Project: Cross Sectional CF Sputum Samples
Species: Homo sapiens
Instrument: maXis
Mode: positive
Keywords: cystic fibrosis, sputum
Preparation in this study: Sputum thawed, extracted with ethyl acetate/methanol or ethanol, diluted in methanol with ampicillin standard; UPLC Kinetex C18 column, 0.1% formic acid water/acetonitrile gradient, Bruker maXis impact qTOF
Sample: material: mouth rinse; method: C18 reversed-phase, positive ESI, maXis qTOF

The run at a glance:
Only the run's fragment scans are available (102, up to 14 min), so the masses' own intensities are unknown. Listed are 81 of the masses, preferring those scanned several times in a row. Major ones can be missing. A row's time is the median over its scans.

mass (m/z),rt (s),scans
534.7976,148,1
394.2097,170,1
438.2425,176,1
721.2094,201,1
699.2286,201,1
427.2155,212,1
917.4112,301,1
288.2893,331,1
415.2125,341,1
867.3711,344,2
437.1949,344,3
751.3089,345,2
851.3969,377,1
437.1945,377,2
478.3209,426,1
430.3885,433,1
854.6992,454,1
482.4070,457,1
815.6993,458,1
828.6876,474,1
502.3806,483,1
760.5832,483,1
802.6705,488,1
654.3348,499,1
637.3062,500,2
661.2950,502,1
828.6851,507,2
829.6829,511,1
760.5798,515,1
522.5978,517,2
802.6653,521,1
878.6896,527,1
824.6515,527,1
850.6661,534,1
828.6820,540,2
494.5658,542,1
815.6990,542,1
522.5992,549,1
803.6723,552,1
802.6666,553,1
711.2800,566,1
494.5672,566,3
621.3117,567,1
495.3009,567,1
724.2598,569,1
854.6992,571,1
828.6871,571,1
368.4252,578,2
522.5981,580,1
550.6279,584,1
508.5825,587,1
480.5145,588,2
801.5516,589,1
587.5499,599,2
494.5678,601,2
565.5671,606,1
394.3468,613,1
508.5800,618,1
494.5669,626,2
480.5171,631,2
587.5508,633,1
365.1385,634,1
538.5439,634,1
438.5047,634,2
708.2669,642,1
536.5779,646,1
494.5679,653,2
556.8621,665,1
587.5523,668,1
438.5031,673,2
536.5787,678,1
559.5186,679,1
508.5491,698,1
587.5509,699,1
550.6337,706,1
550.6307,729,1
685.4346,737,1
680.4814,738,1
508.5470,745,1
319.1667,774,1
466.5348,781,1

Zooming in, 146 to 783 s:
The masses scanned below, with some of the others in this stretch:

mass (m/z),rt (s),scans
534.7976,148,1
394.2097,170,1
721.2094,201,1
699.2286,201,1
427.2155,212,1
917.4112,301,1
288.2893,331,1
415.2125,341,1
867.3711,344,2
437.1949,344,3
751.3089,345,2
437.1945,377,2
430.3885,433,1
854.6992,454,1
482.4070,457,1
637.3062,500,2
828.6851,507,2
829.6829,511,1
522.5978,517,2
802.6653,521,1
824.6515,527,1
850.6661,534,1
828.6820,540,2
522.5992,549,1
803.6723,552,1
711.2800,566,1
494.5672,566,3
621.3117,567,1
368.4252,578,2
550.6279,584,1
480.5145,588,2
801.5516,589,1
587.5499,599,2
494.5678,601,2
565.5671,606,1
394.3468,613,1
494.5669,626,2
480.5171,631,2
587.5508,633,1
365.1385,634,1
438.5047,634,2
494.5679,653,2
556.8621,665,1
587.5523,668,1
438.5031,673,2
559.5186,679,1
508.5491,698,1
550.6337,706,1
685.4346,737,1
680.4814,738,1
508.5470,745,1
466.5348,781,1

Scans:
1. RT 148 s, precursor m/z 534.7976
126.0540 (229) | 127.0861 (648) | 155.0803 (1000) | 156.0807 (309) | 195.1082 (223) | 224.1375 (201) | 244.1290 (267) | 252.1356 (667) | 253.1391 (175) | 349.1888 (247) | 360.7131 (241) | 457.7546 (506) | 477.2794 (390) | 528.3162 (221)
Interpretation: No annotation.

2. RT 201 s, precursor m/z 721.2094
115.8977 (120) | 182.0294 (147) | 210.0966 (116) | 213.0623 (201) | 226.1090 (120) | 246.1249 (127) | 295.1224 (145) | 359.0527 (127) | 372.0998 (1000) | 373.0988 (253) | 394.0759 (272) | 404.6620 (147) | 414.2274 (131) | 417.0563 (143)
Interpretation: Tentative composition C32H38N6NaO8S2+.

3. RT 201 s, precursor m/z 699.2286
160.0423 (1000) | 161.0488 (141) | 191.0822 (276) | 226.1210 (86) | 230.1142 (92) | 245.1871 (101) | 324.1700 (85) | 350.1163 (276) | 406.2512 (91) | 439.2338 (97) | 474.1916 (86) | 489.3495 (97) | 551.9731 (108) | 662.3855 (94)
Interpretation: [M+H]+ of C32H38N6O8S2; probably CC1(C)SC(C(NC(=O)C(N)c2ccccc2)C(=O)NC(C(=O)NC2C(=O)N3C2SC(C)(C)C3C(=O)O)c2ccccc2)NC1C(=O)O or a near isomer.
Peaks:
- 160.0423 = C6H10NO2S+
- 161.0488 = C4H9N4OS+
- 191.0822 = C10H11N2O2+
- 230.1142 = C9H16N3O4+
- 245.1871 = C12H25N2O3+

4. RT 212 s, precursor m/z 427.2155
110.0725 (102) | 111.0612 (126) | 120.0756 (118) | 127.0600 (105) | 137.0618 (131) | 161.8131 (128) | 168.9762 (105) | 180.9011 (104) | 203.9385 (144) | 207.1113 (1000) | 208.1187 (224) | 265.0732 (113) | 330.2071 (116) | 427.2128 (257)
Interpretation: [M+H]+ of C23H27FN4O3; best candidate, uncertain: Paliperidone, Cc1nc2n(c(=O)c1CCN1CCC(c3noc4cc(F)ccc34)CC1)CCCC2O. Likely class: Pyridopyrimidines.
Chance of each structure for C23H27FN4O3 [M+H]+:
- Paliperidone, Cc1nc2n(c(=O)c1CCN1CCC(c3noc4cc(F)ccc34)CC1)CCCC2O (62%)
- 7-Hydroxyrisperidone, Cc1nc2n(c(=O)c1CCN1CCC(c3noc4cc(F)ccc34)CC1)CC(O)CC2 (9%)
- not listed (29%)
Peaks:
- 111.0612 = C7H8F+
- 120.0756 = C3H10N3O2+
- 137.0618 = C5H10FO3+
- 207.1113 = C11H15N2O2+
- 427.2128 = C23H28FN4O3+ precursor

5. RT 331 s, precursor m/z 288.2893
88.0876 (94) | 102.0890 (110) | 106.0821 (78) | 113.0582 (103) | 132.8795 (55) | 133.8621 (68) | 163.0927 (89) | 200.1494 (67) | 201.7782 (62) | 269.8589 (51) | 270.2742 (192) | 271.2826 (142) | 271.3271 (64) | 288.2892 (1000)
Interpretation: Tentative composition C17H38NO2+.

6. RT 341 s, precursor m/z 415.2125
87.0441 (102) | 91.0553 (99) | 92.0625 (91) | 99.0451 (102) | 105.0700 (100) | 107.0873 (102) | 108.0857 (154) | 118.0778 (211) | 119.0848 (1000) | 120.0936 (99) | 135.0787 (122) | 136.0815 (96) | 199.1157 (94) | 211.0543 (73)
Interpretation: Ion C24H31O6+, likely [M+H]+ of C24H30O6; structure open.
Peaks:
- 87.0441 = C4H7O2+
- 91.0553 = C7H7+
- 99.0451 = C5H7O2+
- 105.0700 = C8H9+
- 118.0778 = C9H10+•
- 119.0848 = C9H11+

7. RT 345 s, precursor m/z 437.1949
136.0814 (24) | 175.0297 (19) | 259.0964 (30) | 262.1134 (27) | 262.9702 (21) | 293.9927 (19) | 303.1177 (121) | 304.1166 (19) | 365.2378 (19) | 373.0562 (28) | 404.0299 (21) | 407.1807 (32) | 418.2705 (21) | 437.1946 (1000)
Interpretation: Comes out with scan 6, and together they fit one molecule, C24H30O6, as [M+H]+ there and [M+Na]+ here. So this ion is probably C24H30NaO6+.

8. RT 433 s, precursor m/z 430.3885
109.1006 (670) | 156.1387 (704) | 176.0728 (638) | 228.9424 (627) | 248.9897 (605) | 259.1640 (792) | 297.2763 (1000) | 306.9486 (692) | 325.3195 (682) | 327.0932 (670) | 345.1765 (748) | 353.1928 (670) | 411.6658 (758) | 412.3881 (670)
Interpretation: Tentative composition C25H52NO4+.

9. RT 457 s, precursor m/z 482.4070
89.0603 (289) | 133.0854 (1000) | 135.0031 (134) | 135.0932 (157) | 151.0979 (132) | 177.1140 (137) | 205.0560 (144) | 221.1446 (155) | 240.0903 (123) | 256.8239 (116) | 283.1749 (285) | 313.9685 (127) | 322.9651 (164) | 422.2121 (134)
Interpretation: Tentative composition C25H56NO7+. The call may need more than this one scan. Some main peaks are unassigned, so the spectrum may be mixed.

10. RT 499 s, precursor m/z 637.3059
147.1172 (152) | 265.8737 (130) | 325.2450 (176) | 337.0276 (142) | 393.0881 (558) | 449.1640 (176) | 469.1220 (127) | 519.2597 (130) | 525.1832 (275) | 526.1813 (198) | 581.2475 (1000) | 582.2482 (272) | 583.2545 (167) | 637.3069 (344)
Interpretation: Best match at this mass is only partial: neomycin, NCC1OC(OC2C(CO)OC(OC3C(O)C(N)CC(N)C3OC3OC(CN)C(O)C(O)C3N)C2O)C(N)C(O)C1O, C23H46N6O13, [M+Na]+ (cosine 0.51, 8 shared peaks).

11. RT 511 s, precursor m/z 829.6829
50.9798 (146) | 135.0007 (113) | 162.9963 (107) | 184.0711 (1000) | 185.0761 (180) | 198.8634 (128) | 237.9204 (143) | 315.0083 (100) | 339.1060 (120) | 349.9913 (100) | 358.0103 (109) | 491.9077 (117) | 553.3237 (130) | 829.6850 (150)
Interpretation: Tentative composition C48H95NO7P+. What was isolated is the M+1 isotope of that ion.

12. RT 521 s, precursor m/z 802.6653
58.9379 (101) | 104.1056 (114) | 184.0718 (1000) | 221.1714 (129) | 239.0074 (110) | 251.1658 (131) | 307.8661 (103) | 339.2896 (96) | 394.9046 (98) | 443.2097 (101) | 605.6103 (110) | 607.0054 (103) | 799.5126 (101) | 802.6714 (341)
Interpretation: A weak lead: PC O-38:1, C46H92NO7P, [M+H]+.
Peaks:
- 251.1658 = C15H23O3+
- 339.2896 = C21H39O3+
- 802.6714 = C46H93NO7P+ precursor

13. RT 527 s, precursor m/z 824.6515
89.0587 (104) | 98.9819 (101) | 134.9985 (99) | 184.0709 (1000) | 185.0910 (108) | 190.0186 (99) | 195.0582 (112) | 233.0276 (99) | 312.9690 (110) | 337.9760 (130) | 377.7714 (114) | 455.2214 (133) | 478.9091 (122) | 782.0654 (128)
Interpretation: Tentative composition C48H91NO7P+.

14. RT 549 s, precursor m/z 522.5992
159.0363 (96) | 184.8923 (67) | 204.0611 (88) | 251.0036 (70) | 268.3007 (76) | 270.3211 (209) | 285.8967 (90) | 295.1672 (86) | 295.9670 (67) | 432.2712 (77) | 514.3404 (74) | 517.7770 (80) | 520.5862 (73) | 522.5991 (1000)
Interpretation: Tentative composition C36H76N+. The call may need more than this one scan.

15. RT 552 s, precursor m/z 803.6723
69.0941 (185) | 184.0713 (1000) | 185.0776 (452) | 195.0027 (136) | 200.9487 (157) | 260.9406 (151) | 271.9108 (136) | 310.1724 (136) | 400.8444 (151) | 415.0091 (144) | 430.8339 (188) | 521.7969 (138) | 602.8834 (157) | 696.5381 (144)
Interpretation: Tentative composition C46H93NO7P+. What was isolated is the M+1 isotope of that ion.

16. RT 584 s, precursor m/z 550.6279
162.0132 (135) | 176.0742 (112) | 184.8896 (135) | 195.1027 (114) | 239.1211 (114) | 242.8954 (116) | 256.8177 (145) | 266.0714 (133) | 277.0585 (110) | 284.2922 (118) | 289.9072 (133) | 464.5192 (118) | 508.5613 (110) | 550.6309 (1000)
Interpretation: Tentative composition C38H80N+. Some main peaks are unassigned, so the spectrum may be mixed.

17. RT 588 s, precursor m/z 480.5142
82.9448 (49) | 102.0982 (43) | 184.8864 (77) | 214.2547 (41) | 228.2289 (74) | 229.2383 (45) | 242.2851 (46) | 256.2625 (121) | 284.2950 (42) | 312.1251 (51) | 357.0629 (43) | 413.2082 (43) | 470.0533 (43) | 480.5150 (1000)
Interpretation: Tentative composition C32H66NO+.

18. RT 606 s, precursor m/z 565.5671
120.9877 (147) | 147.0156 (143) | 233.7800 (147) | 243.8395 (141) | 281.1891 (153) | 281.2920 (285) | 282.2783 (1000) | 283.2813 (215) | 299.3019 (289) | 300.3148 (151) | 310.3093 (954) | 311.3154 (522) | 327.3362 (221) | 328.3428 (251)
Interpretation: Tentative composition C36H73N2O2+. Some main peaks are unassigned, so the spectrum may be mixed.

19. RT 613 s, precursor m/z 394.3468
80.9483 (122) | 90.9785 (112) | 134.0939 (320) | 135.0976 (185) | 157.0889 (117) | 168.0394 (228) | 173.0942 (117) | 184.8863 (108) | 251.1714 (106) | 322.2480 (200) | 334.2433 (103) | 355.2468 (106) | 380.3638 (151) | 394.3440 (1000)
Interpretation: Tentative composition C28H44N+. The call may need more than this one scan. Some main peaks are unassigned, so the spectrum may be mixed.

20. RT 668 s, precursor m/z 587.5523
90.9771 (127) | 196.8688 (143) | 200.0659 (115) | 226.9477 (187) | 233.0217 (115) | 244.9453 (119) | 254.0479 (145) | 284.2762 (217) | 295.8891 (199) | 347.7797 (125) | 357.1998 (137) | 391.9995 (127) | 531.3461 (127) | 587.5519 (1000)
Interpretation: Tentative composition C36H72N2NaO2+. Another ion of the same compound would help confirm this. Some main peaks are unassigned, so the spectrum may be mixed.

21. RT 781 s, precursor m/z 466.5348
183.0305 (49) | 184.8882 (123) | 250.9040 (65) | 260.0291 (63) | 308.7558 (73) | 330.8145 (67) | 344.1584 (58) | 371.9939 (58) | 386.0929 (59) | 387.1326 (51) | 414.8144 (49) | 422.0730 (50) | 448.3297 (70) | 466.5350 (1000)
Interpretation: Tentative composition C32H68N+. This scan alone may not settle the call.

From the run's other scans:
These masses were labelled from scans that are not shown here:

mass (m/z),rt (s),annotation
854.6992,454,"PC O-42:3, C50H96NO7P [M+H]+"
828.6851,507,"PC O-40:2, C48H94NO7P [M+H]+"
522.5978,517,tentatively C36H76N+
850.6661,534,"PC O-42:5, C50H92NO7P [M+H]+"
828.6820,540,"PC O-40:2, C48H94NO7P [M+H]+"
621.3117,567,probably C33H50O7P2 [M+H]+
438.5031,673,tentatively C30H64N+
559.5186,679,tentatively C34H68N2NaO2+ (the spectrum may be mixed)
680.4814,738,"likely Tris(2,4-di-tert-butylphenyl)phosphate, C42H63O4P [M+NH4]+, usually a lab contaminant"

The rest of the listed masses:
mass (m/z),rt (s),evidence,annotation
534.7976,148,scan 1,unassigned
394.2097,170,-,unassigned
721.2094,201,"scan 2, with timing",probably [M+Na]+ of the molecule that gives 699.2286 (C32H38N6O8S2)
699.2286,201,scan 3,"likely CC1(C)SC(C(NC(=O)C(N)c2ccccc2)C(=O)NC(C(=O)NC2C(=O)N3C2SC(C)(C)C3C(=O)O)c2ccccc2)NC1C(=O)O or an isomer, C32H38N6O8S2 [M+H]+"
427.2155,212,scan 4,"tentatively Paliperidone, C23H27FN4O3 [M+H]+"
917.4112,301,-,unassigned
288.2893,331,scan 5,tentatively C17H38NO2+
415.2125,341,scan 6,probably C24H30O6 [M+H]+
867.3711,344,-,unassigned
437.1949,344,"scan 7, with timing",probably [M+Na]+ of the molecule that gives 415.2125 (C24H30O6)
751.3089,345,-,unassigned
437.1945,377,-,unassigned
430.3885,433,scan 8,tentatively C25H52NO4+
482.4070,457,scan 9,tentatively C25H56NO7+ (the spectrum may be mixed)
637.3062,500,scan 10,unassigned
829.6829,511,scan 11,perhaps an isotope peak of C48H95NO7P+
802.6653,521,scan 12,"tentatively PC O-38:1, C46H92NO7P [M+H]+"
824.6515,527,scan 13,tentatively C48H91NO7P+
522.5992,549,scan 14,tentatively C36H76N+
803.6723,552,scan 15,perhaps an isotope peak of C46H93NO7P+
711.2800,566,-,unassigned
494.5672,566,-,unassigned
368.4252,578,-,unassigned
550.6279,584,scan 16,tentatively C38H80N+ (the spectrum may be mixed)
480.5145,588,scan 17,tentatively C32H66NO+
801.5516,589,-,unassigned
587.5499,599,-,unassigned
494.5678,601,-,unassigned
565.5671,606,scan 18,tentatively C36H73N2O2+ (the spectrum may be mixed)
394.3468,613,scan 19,tentatively C28H44N+ (the spectrum may be mixed)
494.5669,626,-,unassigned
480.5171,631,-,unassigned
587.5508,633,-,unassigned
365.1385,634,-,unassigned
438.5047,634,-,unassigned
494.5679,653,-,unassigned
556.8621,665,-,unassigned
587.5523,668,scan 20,tentatively C36H72N2NaO2+ (the spectrum may be mixed)
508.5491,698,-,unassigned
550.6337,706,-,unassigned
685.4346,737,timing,"probably [M+Na]+ of the molecule that gives 680.4814 (likely Tris(2,4-di-tert-butylphenyl)phosphate), usually a lab contaminant"
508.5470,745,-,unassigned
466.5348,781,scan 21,tentatively C32H68N+

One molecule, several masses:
- At 201 s, 2 masses probably come from one molecule, likely CC1(C)SC(C(NC(=O)C(N)c2ccccc2)C(=O)NC(C(=O)NC2C(=O)N3C2SC(C)(C)C3C(=O)O)c2ccccc2)NC1C(=O)O or an isomer (C32H38N6O8S2): 699.2286 [M+H]+ and 721.2094 [M+Na]+.
- At 341 s, 2 masses probably come from one molecule, C24H30O6: 415.2125 [M+H]+ and 437.1949 [M+Na]+.
- At 738 s, 2 masses probably come from one molecule, likely Tris(2,4-di-tert-butylphenyl)phosphate (C42H63O4P), usually a lab contaminant: 680.4814 [M+NH4]+ and 685.4346 [M+Na]+.